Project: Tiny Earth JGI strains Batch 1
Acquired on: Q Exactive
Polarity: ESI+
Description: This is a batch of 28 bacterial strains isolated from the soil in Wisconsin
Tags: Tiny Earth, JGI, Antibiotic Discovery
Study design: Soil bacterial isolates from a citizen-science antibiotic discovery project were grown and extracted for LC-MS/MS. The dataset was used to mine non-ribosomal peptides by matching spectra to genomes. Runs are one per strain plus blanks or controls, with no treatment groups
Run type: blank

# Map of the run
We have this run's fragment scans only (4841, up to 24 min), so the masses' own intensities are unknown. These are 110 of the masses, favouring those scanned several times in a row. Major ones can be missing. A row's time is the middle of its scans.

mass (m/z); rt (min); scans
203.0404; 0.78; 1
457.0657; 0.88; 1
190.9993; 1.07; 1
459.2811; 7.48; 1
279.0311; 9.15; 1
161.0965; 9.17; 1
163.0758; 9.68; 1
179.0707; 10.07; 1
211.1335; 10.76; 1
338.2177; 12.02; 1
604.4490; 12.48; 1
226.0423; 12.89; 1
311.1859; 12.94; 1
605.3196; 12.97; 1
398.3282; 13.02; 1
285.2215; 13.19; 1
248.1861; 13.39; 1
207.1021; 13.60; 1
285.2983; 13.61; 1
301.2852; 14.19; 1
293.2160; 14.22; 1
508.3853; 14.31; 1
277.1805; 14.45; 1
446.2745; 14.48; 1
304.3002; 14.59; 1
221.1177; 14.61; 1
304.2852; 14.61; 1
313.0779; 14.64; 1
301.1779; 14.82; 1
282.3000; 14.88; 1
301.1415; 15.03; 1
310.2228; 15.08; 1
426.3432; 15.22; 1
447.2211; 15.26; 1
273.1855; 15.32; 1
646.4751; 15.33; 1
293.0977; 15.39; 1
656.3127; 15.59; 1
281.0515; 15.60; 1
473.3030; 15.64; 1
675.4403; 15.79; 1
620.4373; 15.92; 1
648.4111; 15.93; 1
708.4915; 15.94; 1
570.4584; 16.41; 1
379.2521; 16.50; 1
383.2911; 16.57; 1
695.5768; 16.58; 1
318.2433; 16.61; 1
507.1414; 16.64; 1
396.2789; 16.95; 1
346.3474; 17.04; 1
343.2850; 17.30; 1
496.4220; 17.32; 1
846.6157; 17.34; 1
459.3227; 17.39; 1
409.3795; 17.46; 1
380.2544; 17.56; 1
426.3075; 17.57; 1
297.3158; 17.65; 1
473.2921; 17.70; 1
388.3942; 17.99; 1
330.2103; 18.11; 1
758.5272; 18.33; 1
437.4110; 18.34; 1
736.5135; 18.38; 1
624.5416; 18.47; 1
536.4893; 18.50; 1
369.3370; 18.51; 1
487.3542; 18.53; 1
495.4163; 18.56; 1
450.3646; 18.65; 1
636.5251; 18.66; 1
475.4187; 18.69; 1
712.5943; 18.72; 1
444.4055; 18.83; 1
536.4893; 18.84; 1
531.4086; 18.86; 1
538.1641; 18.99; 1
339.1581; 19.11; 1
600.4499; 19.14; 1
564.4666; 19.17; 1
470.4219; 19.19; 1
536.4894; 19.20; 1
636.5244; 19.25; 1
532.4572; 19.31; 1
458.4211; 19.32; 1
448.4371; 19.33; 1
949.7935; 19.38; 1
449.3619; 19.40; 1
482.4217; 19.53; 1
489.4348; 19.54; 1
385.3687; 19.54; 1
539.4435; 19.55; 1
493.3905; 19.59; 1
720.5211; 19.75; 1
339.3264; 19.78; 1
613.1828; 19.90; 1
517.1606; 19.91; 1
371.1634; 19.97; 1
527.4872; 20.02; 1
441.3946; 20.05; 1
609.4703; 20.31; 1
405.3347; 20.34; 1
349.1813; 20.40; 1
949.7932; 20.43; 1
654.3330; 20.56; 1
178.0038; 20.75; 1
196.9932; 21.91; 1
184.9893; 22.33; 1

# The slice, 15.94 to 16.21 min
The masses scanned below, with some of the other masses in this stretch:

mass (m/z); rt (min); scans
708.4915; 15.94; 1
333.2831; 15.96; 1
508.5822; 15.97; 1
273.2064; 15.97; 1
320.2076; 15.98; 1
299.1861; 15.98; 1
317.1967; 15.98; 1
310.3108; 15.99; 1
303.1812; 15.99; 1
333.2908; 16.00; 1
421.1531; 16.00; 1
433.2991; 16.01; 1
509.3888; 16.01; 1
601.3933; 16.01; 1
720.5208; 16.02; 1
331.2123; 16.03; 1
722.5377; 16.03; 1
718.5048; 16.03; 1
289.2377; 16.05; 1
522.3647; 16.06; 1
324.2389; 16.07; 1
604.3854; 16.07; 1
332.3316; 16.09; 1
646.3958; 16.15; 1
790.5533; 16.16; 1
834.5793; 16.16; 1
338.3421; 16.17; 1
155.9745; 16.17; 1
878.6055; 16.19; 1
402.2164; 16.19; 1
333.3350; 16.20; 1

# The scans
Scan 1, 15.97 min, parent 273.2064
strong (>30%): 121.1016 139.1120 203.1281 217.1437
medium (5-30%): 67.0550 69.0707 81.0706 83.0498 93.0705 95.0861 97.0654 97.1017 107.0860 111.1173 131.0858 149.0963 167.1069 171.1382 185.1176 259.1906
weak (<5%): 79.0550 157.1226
Tentatively 10-O-butyl 1-O-methyl decanedioate, CCCCOC(=O)CCCCCCCCC(=O)OC or a related isomer (C15H28O4, [M+H]+). Estimated probability 0.52. Class: Fatty Acyls.
Chance of each structure for C15H28O4 [M+H]+: 10-O-butyl 1-O-methyl decanedioate, CCCCOC(=O)CCCCCCCCC(=O)OC (29%); something else (71%)
Peak formulas, by exact mass: 67.0550 C5H7+; 69.0707 C5H9+; 79.0550 C6H7+; 81.0706 C6H9+; 83.0498 C5H7O+; 93.0705 C7H9+; 95.0861 C7H11+; 97.0654 C6H9O+; 97.1017 C7H13+; 107.0860 C8H11+; 111.1173 C8H15+; 121.1016 C9H13+; 131.0858 C10H11+; 139.1120 C9H15O+; 149.0963 C10H13O+; 157.1226 C9H17O2+; 171.1382 C10H19O2+; 185.1176 C10H17O3+; 203.1281 C10H19O4+; 217.1437 C11H21O4+; 259.1906 C14H27O4+

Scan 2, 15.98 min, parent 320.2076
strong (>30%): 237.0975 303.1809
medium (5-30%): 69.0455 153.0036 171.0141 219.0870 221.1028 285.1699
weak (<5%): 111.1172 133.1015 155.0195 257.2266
Losses from the precursor: NH3 to 303.1809, H2O + NH3 to 285.1699. Small ions: 69.0455 C3H5N2+. No confident formula. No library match.

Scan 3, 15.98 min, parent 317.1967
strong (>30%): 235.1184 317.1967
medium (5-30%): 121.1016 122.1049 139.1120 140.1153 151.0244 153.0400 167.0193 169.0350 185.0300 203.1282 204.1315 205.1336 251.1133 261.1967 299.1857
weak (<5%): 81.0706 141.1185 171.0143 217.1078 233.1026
Losses from the precursor: H2O to 299.1857. Small ions: 139.1120 C9H15O+, 121.1016 C9H13+, 81.0706 C6H9+. No confident formula. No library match.

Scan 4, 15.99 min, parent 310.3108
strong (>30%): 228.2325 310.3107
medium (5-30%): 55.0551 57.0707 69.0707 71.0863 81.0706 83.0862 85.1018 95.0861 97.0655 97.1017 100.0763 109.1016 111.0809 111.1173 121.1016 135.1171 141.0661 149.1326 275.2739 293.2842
A weak lead: FA 20:1 amide, C20H39NO, [M+H]+. Estimated probability 0.50.
Peak formulas, by exact mass: 55.0551 C4H7+; 57.0707 C4H9+; 69.0707 C5H9+; 71.0863 C5H11+; 81.0706 C6H9+; 83.0862 C6H11+; 85.1018 C6H13+; 95.0861 C7H11+; 97.0655 C6H9O+; 97.1017 C7H13+; 100.0763 C5H10NO+; 109.1016 C8H13+; 111.0809 C7H11O+; 111.1173 C8H15+; 121.1016 C9H13+; 135.1171 C10H15+; 149.1326 C11H17+; 228.2325 C14H30NO+; 275.2739 C20H35+; 293.2842 C20H37O+; 310.3107 precursor

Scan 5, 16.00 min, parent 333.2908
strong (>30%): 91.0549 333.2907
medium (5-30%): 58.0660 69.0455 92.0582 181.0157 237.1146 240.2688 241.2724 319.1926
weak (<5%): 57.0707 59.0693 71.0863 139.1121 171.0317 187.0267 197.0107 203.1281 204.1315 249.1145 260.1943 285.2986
Small ions: 91.0549 C7H7+, 71.0863 C5H11+, 69.0455 C3H5N2+, 58.0660 C3H8N+, 57.0707 C4H9+. No confident formula. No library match.

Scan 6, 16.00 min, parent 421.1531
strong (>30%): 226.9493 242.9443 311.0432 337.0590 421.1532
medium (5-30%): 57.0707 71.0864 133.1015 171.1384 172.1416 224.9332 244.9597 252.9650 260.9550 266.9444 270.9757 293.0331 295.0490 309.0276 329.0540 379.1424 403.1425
Losses from the precursor: H2O to 403.1425, C2H2O to 379.1424. Small ions: 133.1015 C10H13+, 71.0864 C5H11+, 57.0707 C4H9+. No confident formula. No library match.

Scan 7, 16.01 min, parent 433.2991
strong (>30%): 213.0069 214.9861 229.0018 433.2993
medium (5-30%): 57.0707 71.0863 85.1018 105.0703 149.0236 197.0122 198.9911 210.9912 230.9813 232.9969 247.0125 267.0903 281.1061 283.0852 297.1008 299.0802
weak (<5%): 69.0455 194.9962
Small ions: 105.0703 C8H9+, 85.1018 C6H13+, 71.0863 C5H11+, 57.0707 C4H9+. No confident formula. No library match.

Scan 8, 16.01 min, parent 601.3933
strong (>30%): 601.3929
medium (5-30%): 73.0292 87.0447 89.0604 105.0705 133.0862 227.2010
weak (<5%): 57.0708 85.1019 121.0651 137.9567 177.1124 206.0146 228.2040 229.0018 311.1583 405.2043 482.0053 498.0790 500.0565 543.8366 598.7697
Small ions: 133.0862 C6H13O3+, 121.0651 C8H9O+, 105.0705 C8H9+, 89.0604 C4H9O2+, 87.0447 C4H7O2+, 85.1019 C6H13+, 73.0292 C3H5O2+, 57.0708 C4H9+. No confident formula. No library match.

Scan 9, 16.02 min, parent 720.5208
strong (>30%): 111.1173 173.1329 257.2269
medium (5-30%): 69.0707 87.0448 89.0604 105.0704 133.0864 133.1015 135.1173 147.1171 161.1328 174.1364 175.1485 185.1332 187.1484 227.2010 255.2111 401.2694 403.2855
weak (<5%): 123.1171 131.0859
C45H70NO6+; most likely C45H66O6 as [M+NH4]+. No structure assigned. Estimated probability 0.91. Class: Prenol lipids.
Peak formulas, by exact mass: 69.0707 C5H9+; 87.0448 C4H7O2+; 105.0704 C8H9+; 111.1173 C8H15+; 123.1171 C9H15+; 131.0859 C10H11+; 133.1015 C10H13+; 135.1173 C10H15+; 147.1171 C11H15+; 161.1328 C12H17+; 173.1329 C13H17+; 175.1485 C13H19+; 185.1332 C14H17+; 187.1484 C14H19+; 227.2010 C14H27O2+; 255.2111 C19H27+; 257.2269 C19H29+; 401.2694 C25H37O4+; 403.2855 C25H39O4+

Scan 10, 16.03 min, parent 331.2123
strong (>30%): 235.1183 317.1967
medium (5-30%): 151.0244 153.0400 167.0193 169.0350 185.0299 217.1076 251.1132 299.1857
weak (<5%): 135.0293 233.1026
Losses from the precursor: CH4O to 299.1857. Candidate ion formulas, none certain: C17H31O6+ 0.65. If right, neutral C17H30O6, [M+H]+. Assuming C17H31O6+: fragment formulas: 317.1967 C16H29O6+, 299.1857 C16H27O5+, 235.1183 C10H19O6+, 233.1026 C10H17O6+, 217.1076 C10H17O5+, 153.0400 C4H9O6+, 151.0244 C4H7O6+. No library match.

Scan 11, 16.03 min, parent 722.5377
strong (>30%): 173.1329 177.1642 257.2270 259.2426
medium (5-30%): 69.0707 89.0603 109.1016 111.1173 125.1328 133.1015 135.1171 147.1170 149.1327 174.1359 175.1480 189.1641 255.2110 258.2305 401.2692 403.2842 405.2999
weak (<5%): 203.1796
C45H72NO6+; most likely C45H68O6 as [M+NH4]+. No structure assigned. Estimated probability 0.95. Class: Prenol lipids.
Chance of each structure for C45H68O6 [M+NH4]+: CC(C)c1ccc2c(c1)CCC1C(C)(C(=O)OCC(CO)(CO)COC(=O)C3(C)CCCC4(C)C5CCC(C(C)C)C=C5CCC34)CCCC21C (in silico) (8%); CC(C)C1=CC2=CCC3C(C)(C(=O)OCCOCCOCOC(=O)C4(C)CCCC5(C)C6CCC(C(C)C)=CC6=CCC45)CCCC3(C)C2CC1 (3%); something else (89%)
Peak formulas, by exact mass: 69.0707 C5H9+; 109.1016 C8H13+; 111.1173 C8H15+; 125.1328 C9H17+; 133.1015 C10H13+; 135.1171 C10H15+; 147.1170 C11H15+; 149.1327 C11H17+; 173.1329 C13H17+; 175.1480 C13H19+; 177.1642 C13H21+; 189.1641 C14H21+; 203.1796 C15H23+; 255.2110 C19H27+; 257.2270 C19H29+; 259.2426 C19H31+; 401.2692 C25H37O4+

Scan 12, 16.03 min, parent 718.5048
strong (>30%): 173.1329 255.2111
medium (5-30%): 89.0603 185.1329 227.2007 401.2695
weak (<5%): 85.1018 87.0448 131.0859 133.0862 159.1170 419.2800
Tentatively CC(C)c1ccc2c(c1)CCC1C(C)(C(=O)OCC(CO)(CO)COC(=O)C3(C)CCCC4(C)c5ccc(C(C)C)cc5CCC34)CCCC21C or a related isomer (C45H64O6, [M+NH4]+). Estimated probability 0.52. Class: Prenol lipids.
Chance of each structure for C45H64O6 [M+NH4]+: CC(C)c1ccc2c(c1)CCC1C(C)(C(=O)OCC(CO)(CO)COC(=O)C3(C)CCCC4(C)c5ccc(C(C)C)cc5CCC34)CCCC21C (47%); CC(C)c1ccc2c(c1)CCC1CC(C)(C(=O)OCC(CO)(CO)COC(=O)C3(C)CCC4(C)c5ccc(C(C)C)cc5CCC4C3)CCC21C (10%); CC(C)c1ccc2c(c1)CCC1C(C)C(C(=O)OCC(CO)(CO)COC(=O)C3(C)CCCC4(C)c5ccc(C(C)C)cc5CCC34)CCC21C (6%); something else (37%)
Peak formulas, by exact mass: 131.0859 C10H11+; 159.1170 C12H15+; 173.1329 C13H17+; 185.1329 C14H17+; 227.2007 C14H27O2+; 255.2111 C19H27+; 401.2695 C25H37O4+

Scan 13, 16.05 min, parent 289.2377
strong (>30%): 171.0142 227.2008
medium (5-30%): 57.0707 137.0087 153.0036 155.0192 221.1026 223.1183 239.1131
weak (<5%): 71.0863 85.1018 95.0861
Best ion formula, uncertain: C16H33O4+. Some main peaks are unassigned, so the spectrum may be mixed.

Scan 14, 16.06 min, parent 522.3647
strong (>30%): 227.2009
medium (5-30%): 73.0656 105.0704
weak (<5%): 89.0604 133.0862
Best ion formula, uncertain: C26H52NO9+. Estimated probability 0.61.
Chance of each structure for C26H48O9 [M+NH4]+: CCCCCCCCCCCC(=O)OCCOCCOCCOCCOC(=O)CCCCC(=O)O (11%); CCCCCCCCCCCC(CC(=O)OC(CCC)CC(=O)O)OC1OC(C)C(O)C(O)C1O (3%); something else (86%)
Peak formulas, by exact mass: 73.0656 C4H9O+; 105.0704 C8H9+; 227.2009 C14H27O2+

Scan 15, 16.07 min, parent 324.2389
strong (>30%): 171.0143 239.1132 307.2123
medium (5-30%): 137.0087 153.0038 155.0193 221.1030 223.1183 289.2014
Losses from the precursor: NH3 to 307.2123, H2O + NH3 to 289.2014. No confident formula. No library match.

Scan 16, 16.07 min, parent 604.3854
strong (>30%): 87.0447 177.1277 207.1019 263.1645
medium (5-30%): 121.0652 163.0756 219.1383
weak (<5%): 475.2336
[M+NH4]+ of C34H50O8, probably Cc1cc(CCC(=O)OCCOCCOCCOC(=O)CCc2cc(C)c(O)c(C(C)(C)C)c2)cc(C(C)(C)C)c1O. Estimated probability 0.72. Class: Benzene and substituted derivatives.
Chance of each structure for C34H50O8 [M+NH4]+: Cc1cc(CCC(=O)OCCOCCOCCOC(=O)CCc2cc(C)c(O)c(C(C)(C)C)c2)cc(C(C)(C)C)c1O (72%); something else (28%)
Peak formulas, by exact mass: 87.0447 C4H7O2+; 121.0652 C8H9O+; 163.0756 C10H11O2+; 177.1277 C12H17O+ (*Cc1cc(C)c(O)c(C(C)(C)C)c1); 207.1019 C12H15O3+; 219.1383 C14H19O2+ (*C(=O)CCc1cc(C)c(O)c(C(C)(C)C)c1); 263.1645 C16H23O3+ (*CCOC(=O)CCc1cc(C)c(O)c(C(C)(C)C)c1)

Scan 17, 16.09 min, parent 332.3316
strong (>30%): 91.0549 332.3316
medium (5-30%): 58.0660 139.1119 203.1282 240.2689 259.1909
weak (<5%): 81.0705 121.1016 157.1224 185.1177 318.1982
[M]+ of C23H42N; probably Benzyl-dimethyl-tetradecylammonium, CCCCCCCCCCCCCC[N+](C)(C)Cc1ccccc1 or a near isomer. Estimated probability 0.73. Class: Benzene and substituted derivatives.
Peak formulas, by exact mass: 58.0660 C3H8N+; 91.0549 C7H7+; 121.1016 C9H13+; 240.2689 C16H34N+; 332.3316 precursor

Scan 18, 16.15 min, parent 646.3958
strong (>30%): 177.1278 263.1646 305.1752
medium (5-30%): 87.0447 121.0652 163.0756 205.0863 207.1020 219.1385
C36H56NO9+; most likely C36H52O9 as [M+NH4]+. No structure assigned. Estimated probability 0.86.
Chance of each structure for C36H52O9 [M+NH4]+: CC(=O)Oc1c(C)cc(CCC(=O)OCCOCCOCCOC(=O)CCc2cc(C)c(O)c(C(C)(C)C)c2)cc1C(C)(C)C (in silico) (20%); something else (80%)
Peak formulas, by exact mass: 87.0447 C4H7O2+; 121.0652 C8H9O+; 163.0756 C10H11O2+; 177.1278 C12H17O+; 205.0863 C12H13O3+; 207.1020 C12H15O3+; 219.1385 C14H19O2+; 263.1646 C16H23O3+; 305.1752 C18H25O4+

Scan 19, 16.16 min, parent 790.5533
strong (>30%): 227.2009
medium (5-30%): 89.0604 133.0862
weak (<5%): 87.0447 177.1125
[M+NH4]+ of C38H76O15; probably CCCCCCCCCCCC(=O)OCCOCCOCCOCCOCCOCCOCCOCCOCCOCCOCCOCCOCCO or a near isomer. Estimated probability 0.72. Class: Fatty Acyls.
Peak formulas, by exact mass: 89.0604 C4H9O2+; 133.0862 C6H13O3+; 227.2009 C14H27O2+

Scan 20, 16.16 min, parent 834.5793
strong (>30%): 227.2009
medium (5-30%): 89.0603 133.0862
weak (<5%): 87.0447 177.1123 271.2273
[M+NH4]+ of C40H80O16; probably CCCCCCCCCCCC(=O)OCCOCCOCCOCCOCCOCCOCCOCCOCCOCCOCCOCCOCCOCCO or a near isomer. Estimated probability 0.74. Class: Fatty Acyls.
Peak formulas, by exact mass: 89.0603 C4H9O2+; 133.0862 C6H13O3+; 227.2009 C14H27O2+

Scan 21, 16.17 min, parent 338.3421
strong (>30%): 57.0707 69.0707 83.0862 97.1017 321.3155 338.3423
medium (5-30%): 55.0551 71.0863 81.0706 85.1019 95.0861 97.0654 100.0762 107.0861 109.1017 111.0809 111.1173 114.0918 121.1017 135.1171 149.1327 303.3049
C22H44NO+; most likely C22H43NO as [M+H]+. No structure assigned. Estimated probability 0.95. Class: Fatty Acyls.
Peak formulas, by exact mass: 55.0551 C4H7+; 57.0707 C4H9+; 69.0707 C5H9+; 71.0863 C5H11+; 81.0706 C6H9+; 83.0862 C6H11+; 85.1019 C6H13+; 95.0861 C7H11+; 97.0654 C6H9O+; 97.1017 C7H13+; 100.0762 C5H10NO+; 107.0861 C8H11+; 109.1017 C8H13+; 111.0809 C7H11O+; 111.1173 C8H15+; 114.0918 C6H12NO+; 121.1017 C9H13+; 135.1171 C10H15+; 149.1327 C11H17+; 303.3049 C22H39+; 321.3155 C22H41O+; 338.3423 precursor

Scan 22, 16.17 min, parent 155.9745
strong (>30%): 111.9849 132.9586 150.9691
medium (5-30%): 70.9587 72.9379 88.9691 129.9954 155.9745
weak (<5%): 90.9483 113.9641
Reads as inorganic or metal-containing ion. Estimated probability 0.80.

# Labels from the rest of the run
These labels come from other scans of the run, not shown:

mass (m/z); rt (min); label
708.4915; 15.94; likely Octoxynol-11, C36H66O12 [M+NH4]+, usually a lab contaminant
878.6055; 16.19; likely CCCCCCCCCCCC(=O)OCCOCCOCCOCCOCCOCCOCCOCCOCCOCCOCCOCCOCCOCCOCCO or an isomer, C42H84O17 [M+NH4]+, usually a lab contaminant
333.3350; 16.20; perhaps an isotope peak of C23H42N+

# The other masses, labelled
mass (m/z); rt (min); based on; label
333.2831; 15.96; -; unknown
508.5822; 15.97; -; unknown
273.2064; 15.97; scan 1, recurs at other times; tentatively 10-O-butyl 1-O-methyl decanedioate or an isomer, C15H28O4 [M+H]+ (perhaps background, or a peak's tail)
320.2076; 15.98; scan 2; unknown
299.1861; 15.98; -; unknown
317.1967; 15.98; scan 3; unknown
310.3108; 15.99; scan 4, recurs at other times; tentatively FA 20:1 amide, C20H39NO [M+H]+, usually a lab contaminant (perhaps background, or a peak's tail)
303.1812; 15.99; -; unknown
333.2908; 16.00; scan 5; unknown
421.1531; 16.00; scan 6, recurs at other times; unknown (perhaps background, or a peak's tail)
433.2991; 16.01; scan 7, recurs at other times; unknown (perhaps background, or a peak's tail)
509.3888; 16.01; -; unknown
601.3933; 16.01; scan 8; unknown
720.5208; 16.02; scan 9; probably C45H66O6 [M+NH4]+
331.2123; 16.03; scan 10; unknown
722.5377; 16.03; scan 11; probably C45H68O6 [M+NH4]+
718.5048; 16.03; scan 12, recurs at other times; tentatively CC(C)c1ccc2c(c1)CCC1C(C)(C(=O)OCC(CO)(CO)COC(=O)C3(C)CCCC4(C)c5ccc(C(C)C)cc5CCC34)CCCC21C or an isomer, C45H64O6 [M+NH4]+ (perhaps background, or a peak's tail)
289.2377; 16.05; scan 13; tentatively C16H33O4+ (the spectrum may be mixed)
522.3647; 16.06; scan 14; tentatively C26H52NO9+
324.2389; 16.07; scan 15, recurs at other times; unknown (perhaps background, or a peak's tail)
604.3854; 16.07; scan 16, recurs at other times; likely Cc1cc(CCC(=O)OCCOCCOCCOC(=O)CCc2cc(C)c(O)c(C(C)(C)C)c2)cc(C(C)(C)C)c1O, C34H50O8 [M+NH4]+, usually a lab contaminant (perhaps background, or a peak's tail)
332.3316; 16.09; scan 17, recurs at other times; likely Benzyl-dimethyl-tetradecylammonium or an isomer, C23H42N [M]+, usually a lab contaminant (perhaps background, or a peak's tail)
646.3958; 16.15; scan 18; probably C36H52O9 [M+NH4]+
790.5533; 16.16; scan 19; likely CCCCCCCCCCCC(=O)OCCOCCOCCOCCOCCOCCOCCOCCOCCOCCOCCOCCOCCO or an isomer, C38H76O15 [M+NH4]+, usually a lab contaminant
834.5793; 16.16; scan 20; likely CCCCCCCCCCCC(=O)OCCOCCOCCOCCOCCOCCOCCOCCOCCOCCOCCOCCOCCOCCO or an isomer, C40H80O16 [M+NH4]+, usually a lab contaminant
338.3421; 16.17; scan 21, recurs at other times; probably C22H43NO [M+H]+ (perhaps background, or a peak's tail)
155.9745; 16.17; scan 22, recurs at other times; probably an inorganic or metal-containing ion (perhaps background, or a peak's tail)
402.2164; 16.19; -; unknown